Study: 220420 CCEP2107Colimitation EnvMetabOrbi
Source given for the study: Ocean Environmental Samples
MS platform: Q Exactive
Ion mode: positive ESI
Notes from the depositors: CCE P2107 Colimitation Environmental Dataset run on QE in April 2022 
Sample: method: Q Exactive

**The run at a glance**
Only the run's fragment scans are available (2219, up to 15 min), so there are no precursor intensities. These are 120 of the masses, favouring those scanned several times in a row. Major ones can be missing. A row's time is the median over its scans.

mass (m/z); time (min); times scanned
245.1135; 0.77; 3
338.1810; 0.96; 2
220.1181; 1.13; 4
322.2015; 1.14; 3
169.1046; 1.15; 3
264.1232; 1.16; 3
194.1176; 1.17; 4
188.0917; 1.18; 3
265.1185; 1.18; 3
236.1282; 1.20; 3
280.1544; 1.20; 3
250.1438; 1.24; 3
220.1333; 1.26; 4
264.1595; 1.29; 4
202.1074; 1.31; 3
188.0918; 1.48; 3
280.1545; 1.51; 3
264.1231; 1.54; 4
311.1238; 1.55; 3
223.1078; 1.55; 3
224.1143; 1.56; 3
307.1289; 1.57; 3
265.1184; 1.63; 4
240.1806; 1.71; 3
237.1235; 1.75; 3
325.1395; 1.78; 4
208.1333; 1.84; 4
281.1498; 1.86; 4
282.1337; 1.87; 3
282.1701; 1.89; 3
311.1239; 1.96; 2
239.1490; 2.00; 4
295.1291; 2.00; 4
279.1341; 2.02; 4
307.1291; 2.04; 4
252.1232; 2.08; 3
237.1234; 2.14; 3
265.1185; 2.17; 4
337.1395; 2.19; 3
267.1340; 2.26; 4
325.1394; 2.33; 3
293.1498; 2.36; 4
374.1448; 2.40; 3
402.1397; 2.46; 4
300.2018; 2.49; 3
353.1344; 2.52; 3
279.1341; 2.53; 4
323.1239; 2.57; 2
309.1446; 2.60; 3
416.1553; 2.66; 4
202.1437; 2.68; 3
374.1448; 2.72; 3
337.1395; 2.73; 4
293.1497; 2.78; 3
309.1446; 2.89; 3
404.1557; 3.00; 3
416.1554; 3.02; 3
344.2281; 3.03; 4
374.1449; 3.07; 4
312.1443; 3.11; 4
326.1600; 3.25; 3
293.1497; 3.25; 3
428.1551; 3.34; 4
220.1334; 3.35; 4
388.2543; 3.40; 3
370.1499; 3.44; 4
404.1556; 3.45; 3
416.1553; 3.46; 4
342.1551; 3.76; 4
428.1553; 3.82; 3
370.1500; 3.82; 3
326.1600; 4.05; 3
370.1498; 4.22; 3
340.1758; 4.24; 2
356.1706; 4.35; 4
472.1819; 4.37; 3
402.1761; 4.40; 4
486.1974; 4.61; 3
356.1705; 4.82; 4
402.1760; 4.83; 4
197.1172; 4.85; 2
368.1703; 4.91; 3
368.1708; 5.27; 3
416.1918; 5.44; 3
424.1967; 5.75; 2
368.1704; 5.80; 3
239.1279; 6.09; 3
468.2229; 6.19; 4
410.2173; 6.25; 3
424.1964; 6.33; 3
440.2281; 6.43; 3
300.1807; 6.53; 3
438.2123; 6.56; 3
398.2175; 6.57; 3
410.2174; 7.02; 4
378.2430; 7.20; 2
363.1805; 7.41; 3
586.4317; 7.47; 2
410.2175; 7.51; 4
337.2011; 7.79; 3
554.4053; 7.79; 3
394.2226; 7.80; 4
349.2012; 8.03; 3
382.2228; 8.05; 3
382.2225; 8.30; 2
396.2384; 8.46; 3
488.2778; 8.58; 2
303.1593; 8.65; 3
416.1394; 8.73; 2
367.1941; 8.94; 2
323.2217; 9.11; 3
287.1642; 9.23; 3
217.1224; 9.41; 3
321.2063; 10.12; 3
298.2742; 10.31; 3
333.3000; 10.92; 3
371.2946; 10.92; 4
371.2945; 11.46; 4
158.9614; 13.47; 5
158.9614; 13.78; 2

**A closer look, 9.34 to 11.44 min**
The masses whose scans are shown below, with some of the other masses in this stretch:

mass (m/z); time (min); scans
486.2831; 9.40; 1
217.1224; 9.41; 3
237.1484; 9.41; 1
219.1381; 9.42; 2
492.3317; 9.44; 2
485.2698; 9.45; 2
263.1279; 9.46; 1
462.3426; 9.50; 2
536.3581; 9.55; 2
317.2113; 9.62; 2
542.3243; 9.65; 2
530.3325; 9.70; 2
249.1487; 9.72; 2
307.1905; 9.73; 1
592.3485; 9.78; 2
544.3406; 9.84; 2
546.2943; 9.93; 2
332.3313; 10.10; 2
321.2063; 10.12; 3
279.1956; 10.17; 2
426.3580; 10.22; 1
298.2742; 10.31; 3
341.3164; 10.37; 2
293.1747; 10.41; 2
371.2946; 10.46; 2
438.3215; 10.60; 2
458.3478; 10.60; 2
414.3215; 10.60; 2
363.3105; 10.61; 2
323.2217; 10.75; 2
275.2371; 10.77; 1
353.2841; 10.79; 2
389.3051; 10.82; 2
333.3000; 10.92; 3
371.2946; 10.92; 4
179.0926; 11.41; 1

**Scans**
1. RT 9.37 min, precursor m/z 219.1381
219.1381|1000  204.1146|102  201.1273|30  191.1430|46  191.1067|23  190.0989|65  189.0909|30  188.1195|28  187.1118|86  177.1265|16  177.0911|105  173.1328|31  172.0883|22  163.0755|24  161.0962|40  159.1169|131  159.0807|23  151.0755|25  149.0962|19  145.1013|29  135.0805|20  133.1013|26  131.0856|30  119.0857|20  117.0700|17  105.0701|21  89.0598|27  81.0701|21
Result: Ion formula C14H19O2+; adduct and structure open.
Assigned peaks: 219.1381 precursor | 204.1146 C13H16O2+• | 201.1273 C14H17O+ (H2O lost) | 191.1430 C13H19O+ (CO lost) | 191.1067 C12H15O2+ (C2H4 lost) | 190.0989 C12H14O2+• | 189.0909 C12H13O2+ (C2H6 lost) | 188.1195 C13H16O+• | 187.1118 C13H15O+ (CH4O lost) | 177.0911 C11H13O2+ (C3H6 lost) | 173.1328 C13H17+ (CH2O2 lost) | 172.0883 C12H12O+• | 163.0755 C10H11O2+ (C4H8 lost) | 161.0962 C11H13O+ (C3H6O lost) | 159.1169 C12H15+ (C2H4O2 lost) | 159.0807 C11H11O+ (C3H8O lost) | 151.0755 C9H11O2+ (C5H8 lost) | 149.0962 C10H13O+ (C4H6O lost) | 135.0805 C9H11O+ (C5H8O lost) | 131.0856 C10H11+ (C4H8O2 lost) | 119.0857 C9H11+ | 117.0700 C9H9+ | 105.0701 C8H9+ | 81.0701 C6H9+

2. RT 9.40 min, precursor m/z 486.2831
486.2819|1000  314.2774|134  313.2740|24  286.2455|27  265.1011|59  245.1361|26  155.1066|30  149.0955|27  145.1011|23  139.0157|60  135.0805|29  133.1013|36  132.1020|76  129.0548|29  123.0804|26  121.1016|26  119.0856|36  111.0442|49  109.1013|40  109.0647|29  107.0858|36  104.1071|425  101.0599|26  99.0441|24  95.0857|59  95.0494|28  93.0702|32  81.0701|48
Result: Ion formula C26H41NNaO6+; adduct and structure open. Another ion of the same compound would help confirm this.
Assigned peaks: 486.2819 precursor | 313.2740 C19H37O3+ | 245.1361 C10H22NaO5+ | 155.1066 C9H15O2+ | 149.0955 C10H13O+ | 135.0805 C9H11O+ | 132.1020 C6H14NO2+ | 129.0548 C6H9O3+ | 123.0804 C8H11O+ | 121.1016 C9H13+ | 119.0856 C9H11+ | 111.0442 C6H7O2+ | 109.1013 C8H13+ | 109.0647 C7H9O+ | 107.0858 C8H11+ | 104.1071 C5H14NO+ | 101.0599 C5H9O2+ | 99.0441 C5H7O2+ | 95.0857 C7H11+ | 95.0494 C6H7O+ | 93.0702 C7H9+ | 81.0701 C6H9+

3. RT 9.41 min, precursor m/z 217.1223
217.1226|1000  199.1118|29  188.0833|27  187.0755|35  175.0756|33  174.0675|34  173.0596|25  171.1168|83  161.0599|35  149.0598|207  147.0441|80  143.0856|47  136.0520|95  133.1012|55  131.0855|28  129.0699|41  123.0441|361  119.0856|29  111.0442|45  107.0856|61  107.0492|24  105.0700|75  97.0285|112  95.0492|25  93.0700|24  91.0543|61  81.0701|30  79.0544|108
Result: Ion formula C14H17O2+; adduct and structure open.
Assigned peaks: 217.1226 precursor | 199.1118 C14H15O+ (H2O lost) | 187.0755 C12H11O2+ (C2H6 lost) | 175.0756 C11H11O2+ (C3H6 lost) | 173.0596 C11H9O2+ (C3H8 lost) | 171.1168 C13H15+ (CH2O2 lost) | 161.0599 C10H9O2+ (C4H8 lost) | 149.0598 C9H9O2+ (C5H8 lost) | 147.0441 C9H7O2+ (C5H10 lost) | 143.0856 C11H11+ (C3H6O2 lost) | 136.0520 C8H8O2+• | 131.0855 C10H11+ (C4H6O2 lost) | 129.0699 C10H9+ (C4H8O2 lost) | 123.0441 C7H7O2+ (C7H10 lost) | 119.0856 C9H11+ (C5H6O2 lost) | 111.0442 C6H7O2+ | 107.0856 C8H11+ | 107.0492 C7H7O+ | 105.0700 C8H9+ | 97.0285 C5H5O2+ | 95.0492 C6H7O+ | 93.0700 C7H9+ | 91.0543 C7H7+ | 81.0701 C6H9+ | 79.0544 C6H7+

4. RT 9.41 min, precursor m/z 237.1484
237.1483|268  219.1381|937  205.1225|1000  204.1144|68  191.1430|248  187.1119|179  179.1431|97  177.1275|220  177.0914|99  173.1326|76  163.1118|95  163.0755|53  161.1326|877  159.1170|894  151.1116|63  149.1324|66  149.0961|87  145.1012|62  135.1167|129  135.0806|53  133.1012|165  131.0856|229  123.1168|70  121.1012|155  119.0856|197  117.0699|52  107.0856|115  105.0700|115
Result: Likely formula C14H20O3 ([M+H]+, ion C14H21O3+).
Assigned peaks: 237.1483 precursor | 219.1381 C14H19O2+ (H2O lost) | 205.1225 C13H17O2+ (CH4O lost) | 191.1430 C13H19O+ (CH2O2 lost) | 187.1119 C13H15O+ | 179.1431 C12H19O+ (C2H2O2 lost) | 177.1275 C12H17O+ (C2H4O2 lost) | 177.0914 C11H13O2+ (C3H8O lost) | 173.1326 C13H17+ (CH2O2 + H2O lost) | 163.1118 C11H15O+ (C3H6O2 lost) | 163.0755 C10H11O2+ (C4H10O lost) | 161.1326 C12H17+ (C2H4O3 lost) | 159.1170 C12H15+ (C2H6O3 lost) | 151.1116 C10H15O+ (C4H6O2 lost) | 149.1324 C11H17+ (C3H4O3 lost) | 149.0961 C10H13O+ (C4H8O2 lost) | 135.1167 C10H15+ | 135.0806 C9H11O+ | 131.0856 C10H11+ | 123.1168 C9H15+ | 121.1012 C9H13+ | 119.0856 C9H11+ | 117.0699 C9H9+ | 107.0856 C8H11+ | 105.0700 C8H9+

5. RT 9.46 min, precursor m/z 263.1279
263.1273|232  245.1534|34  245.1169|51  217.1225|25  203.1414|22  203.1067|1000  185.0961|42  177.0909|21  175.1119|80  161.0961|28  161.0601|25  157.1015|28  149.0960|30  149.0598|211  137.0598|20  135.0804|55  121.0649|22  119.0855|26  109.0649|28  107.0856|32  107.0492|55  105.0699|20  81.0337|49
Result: Ion formula C15H19O4+; adduct and structure open.
Assigned peaks: 263.1273 precursor | 245.1169 C15H17O3+ (H2O lost) | 203.1067 C13H15O2+ (C2H4O2 lost) | 185.0961 C13H13O+ (C2H6O3 lost) | 175.1119 C12H15O+ (C3H4O3 lost) | 149.0598 C9H9O2+ | 135.0804 C9H11O+ | 107.0492 C7H7O+ | 81.0337 C5H5O+

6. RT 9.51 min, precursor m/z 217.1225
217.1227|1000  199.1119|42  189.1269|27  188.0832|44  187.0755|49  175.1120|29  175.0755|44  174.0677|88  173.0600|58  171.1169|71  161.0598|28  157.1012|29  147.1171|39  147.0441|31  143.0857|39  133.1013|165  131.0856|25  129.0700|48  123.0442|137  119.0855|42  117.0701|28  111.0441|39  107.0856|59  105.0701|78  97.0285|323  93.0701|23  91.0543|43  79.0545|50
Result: Ion formula C14H17O2+; adduct and structure open.
Assigned peaks: 217.1227 precursor | 199.1119 C14H15O+ (H2O lost) | 189.1269 C13H17O+ (CO lost) | 188.0832 C12H12O2+• | 187.0755 C12H11O2+ (C2H6 lost) | 175.1120 C12H15O+ (C2H2O lost) | 175.0755 C11H11O2+ (C3H6 lost) | 174.0677 C11H10O2+• | 173.0600 C11H9O2+ (C3H8 lost) | 171.1169 C13H15+ (CH2O2 lost) | 161.0598 C10H9O2+ (C4H8 lost) | 157.1012 C12H13+ (C2H4O2 lost) | 147.1171 C11H15+ (C3H2O2 lost) | 147.0441 C9H7O2+ (C5H10 lost) | 143.0857 C11H11+ (C3H6O2 lost) | 131.0856 C10H11+ (C4H6O2 lost) | 129.0700 C10H9+ (C4H8O2 lost) | 123.0442 C7H7O2+ (C7H10 lost) | 119.0855 C9H11+ (C5H6O2 lost) | 117.0701 C9H9+ | 111.0441 C6H7O2+ | 107.0856 C8H11+ | 105.0701 C8H9+ | 97.0285 C5H5O2+ | 93.0701 C7H9+ | 91.0543 C7H7+ | 79.0545 C6H7+

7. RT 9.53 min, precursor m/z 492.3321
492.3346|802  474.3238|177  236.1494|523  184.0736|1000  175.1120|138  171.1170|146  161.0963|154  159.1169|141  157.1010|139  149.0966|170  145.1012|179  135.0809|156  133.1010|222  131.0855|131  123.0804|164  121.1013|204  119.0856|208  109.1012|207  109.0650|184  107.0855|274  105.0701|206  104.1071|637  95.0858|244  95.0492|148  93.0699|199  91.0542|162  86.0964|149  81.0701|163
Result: Formula only (level 4): ion C28H46NO6+; adduct uncertain.
Assigned peaks: 492.3346 precursor | 236.1494 C10H22NO5+ | 175.1120 C12H15O+ | 171.1170 C13H15+ | 161.0963 C11H13O+ | 159.1169 C12H15+ | 157.1010 C12H13+ | 149.0966 C10H13O+ | 135.0809 C9H11O+ | 131.0855 C10H11+ | 123.0804 C8H11O+ | 121.1013 C9H13+ | 119.0856 C9H11+ | 109.1012 C8H13+ | 109.0650 C7H9O+ | 107.0855 C8H11+ | 105.0701 C8H9+ | 104.1071 C5H14NO+ | 95.0858 C7H11+ | 95.0492 C6H7O+ | 93.0699 C7H9+ | 91.0542 C7H7+ | 86.0964 C5H12N+ | 81.0701 C6H9+

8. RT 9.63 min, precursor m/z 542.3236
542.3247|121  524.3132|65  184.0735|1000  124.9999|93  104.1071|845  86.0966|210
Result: Lipid: LPC 20:5 (C28H48NO7P, [M+H]+). The chain is known only by its carbons and double bonds.
Assigned peaks: 542.3247 precursor | 524.3132 C28H47NO6P+ (H2O lost) | 184.0735 C5H15NO4P+ | 124.9999 C2H6O4P+ | 104.1071 C5H14NO+ | 86.0966 C5H12N+

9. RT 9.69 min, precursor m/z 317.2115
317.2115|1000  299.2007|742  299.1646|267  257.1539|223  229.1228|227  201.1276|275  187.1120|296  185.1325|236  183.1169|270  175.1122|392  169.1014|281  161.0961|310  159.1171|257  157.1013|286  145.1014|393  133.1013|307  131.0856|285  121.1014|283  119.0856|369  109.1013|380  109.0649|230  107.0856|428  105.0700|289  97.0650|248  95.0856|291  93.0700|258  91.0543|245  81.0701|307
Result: Ion formula C20H29O3+; adduct and structure open.
Assigned peaks: 317.2115 precursor | 299.2007 C20H27O2+ (H2O lost) | 257.1539 C17H21O2+ (C3H8O lost) | 229.1228 C15H17O2+ (C5H12O lost) | 201.1276 C14H17O+ | 187.1120 C13H15O+ | 185.1325 C14H17+ | 183.1169 C14H15+ | 175.1122 C12H15O+ | 169.1014 C13H13+ | 161.0961 C11H13O+ | 159.1171 C12H15+ | 157.1013 C12H13+ | 131.0856 C10H11+ | 121.1014 C9H13+ | 119.0856 C9H11+ | 109.1013 C8H13+ | 109.0649 C7H9O+ | 107.0856 C8H11+ | 105.0700 C8H9+ | 97.0650 C6H9O+ | 95.0856 C7H11+ | 93.0700 C7H9+ | 91.0543 C7H7+ | 81.0701 C6H9+

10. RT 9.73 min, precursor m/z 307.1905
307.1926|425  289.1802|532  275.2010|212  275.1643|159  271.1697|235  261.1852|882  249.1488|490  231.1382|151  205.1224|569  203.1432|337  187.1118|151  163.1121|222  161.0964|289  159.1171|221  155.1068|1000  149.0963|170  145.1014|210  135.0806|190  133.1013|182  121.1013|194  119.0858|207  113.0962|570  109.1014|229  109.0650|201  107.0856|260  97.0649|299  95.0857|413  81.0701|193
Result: Ion formula C18H27O4+; adduct and structure open.
Assigned peaks: 307.1926 precursor | 289.1802 C18H25O3+ (H2O lost) | 275.1643 C17H23O3+ (CH4O lost) | 271.1697 C18H23O2+ (2 H2O lost) | 261.1852 C17H25O2+ (CH2O2 lost) | 249.1488 C15H21O3+ (C3H6O lost) | 231.1382 C15H19O2+ (C3H8O2 lost) | 205.1224 C13H17O2+ | 203.1432 C14H19O+ | 187.1118 C13H15O+ | 163.1121 C11H15O+ | 161.0964 C11H13O+ | 159.1171 C12H15+ | 155.1068 C9H15O2+ | 149.0963 C10H13O+ | 135.0806 C9H11O+ | 121.1013 C9H13+ | 119.0858 C9H11+ | 113.0962 C7H13O+ | 109.1014 C8H13+ | 109.0650 C7H9O+ | 107.0856 C8H11+ | 97.0649 C6H9O+ | 95.0857 C7H11+ | 81.0701 C6H9+

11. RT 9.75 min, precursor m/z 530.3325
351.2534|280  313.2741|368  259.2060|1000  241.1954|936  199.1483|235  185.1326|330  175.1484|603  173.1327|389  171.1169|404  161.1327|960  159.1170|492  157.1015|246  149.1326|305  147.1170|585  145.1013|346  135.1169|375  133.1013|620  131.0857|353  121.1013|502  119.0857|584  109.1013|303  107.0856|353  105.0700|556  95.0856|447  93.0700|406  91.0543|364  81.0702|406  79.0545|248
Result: Ion formula C27H48NO9+; adduct and structure open.
Assigned peaks: 351.2534 C21H35O4+ | 313.2741 C19H37O3+ | 259.2060 C18H27O+ | 241.1954 C18H25+ | 199.1483 C15H19+ | 185.1326 C14H17+ | 175.1484 C13H19+ | 173.1327 C13H17+ | 171.1169 C13H15+ | 161.1327 C12H17+ | 159.1170 C12H15+ | 157.1015 C12H13+ | 149.1326 C11H17+ | 147.1170 C11H15+ | 135.1169 C10H15+ | 131.0857 C10H11+ | 121.1013 C9H13+ | 119.0857 C9H11+ | 109.1013 C8H13+ | 107.0856 C8H11+ | 105.0700 C8H9+ | 95.0856 C7H11+ | 93.0700 C7H9+ | 91.0543 C7H7+ | 81.0702 C6H9+ | 79.0545 C6H7+

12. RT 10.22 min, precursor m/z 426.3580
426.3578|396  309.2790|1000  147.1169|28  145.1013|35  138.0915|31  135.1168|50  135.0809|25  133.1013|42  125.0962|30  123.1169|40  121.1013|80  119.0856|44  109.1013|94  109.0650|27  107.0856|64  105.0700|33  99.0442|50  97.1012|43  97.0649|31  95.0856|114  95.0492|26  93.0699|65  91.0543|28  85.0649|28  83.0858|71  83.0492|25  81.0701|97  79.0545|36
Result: Ion formula C25H48NO4+; adduct and structure open.
Assigned peaks: 426.3578 precursor | 309.2790 C20H37O2+ | 135.1168 C10H15+ | 121.1013 C9H13+ | 119.0856 C9H11+ | 109.1013 C8H13+ | 107.0856 C8H11+ | 99.0442 C5H7O2+ | 97.1012 C7H13+ | 95.0856 C7H11+ | 93.0699 C7H9+ | 83.0858 C6H11+ | 81.0701 C6H9+

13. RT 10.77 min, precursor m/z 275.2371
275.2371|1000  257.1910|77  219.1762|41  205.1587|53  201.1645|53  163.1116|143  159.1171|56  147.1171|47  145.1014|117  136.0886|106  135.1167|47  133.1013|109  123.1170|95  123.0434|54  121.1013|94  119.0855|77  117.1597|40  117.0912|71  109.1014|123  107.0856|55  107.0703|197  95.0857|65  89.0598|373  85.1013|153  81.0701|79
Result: Ion formula C19H31O+; adduct and structure open.
Assigned peaks: 275.2371 precursor | 205.1587 C14H21O+ (C5H10 lost) | 201.1645 C15H21+ (C4H10O lost) | 163.1116 C11H15O+ | 159.1171 C12H15+ | 147.1171 C11H15+ | 136.0886 C9H12O+• | 135.1167 C10H15+ | 123.1170 C9H15+ | 121.1013 C9H13+ | 119.0855 C9H11+ | 109.1014 C8H13+ | 107.0856 C8H11+ | 95.0857 C7H11+ | 85.1013 C6H13+ | 81.0701 C6H9+

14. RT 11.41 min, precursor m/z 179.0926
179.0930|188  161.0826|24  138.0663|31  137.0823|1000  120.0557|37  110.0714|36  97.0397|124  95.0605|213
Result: Likely formula C8H10N4O ([M+H]+, ion C8H11N4O+).
Assigned peaks: 179.0930 precursor | 137.0823 C6H9N4+ (C2H2O lost) | 97.0397 C4H5N2O+ (C4H6N2 lost) | 95.0605 C5H7N2+ (C3H4N2O lost)

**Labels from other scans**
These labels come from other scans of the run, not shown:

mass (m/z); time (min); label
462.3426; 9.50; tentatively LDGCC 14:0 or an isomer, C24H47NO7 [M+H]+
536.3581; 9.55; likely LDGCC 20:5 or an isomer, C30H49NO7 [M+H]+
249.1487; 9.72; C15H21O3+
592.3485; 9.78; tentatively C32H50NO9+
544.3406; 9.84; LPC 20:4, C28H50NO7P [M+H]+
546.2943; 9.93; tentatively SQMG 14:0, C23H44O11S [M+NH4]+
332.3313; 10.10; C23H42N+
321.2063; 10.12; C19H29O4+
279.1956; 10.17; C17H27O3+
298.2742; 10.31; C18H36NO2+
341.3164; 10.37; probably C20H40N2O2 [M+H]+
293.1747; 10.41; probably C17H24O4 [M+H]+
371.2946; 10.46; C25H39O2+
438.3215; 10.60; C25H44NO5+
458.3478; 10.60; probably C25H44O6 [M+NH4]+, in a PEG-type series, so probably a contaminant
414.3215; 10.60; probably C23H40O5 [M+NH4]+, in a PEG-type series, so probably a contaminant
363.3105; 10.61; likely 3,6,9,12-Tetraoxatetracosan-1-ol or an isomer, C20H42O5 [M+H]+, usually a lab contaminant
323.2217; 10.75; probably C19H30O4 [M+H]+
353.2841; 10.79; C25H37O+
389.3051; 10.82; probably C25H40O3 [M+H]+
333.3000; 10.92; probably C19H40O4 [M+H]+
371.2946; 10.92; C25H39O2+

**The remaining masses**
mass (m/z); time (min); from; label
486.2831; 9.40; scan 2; probably C26H41NNaO6+
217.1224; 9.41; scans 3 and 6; C14H17O2+
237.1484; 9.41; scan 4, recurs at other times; probably C14H20O3 [M+H]+ (perhaps background, or a peak's tail)
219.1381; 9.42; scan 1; C14H19O2+
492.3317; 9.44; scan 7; C28H46NO6+
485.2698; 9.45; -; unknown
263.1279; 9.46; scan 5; C15H19O4+
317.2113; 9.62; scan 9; C20H29O3+
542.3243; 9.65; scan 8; LPC 20:5, C28H48NO7P [M+H]+
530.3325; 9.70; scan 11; C27H48NO9+
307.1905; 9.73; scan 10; C18H27O4+
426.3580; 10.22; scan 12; C25H48NO4+
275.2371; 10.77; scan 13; C19H31O+
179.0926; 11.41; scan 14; probably C8H10N4O [M+H]+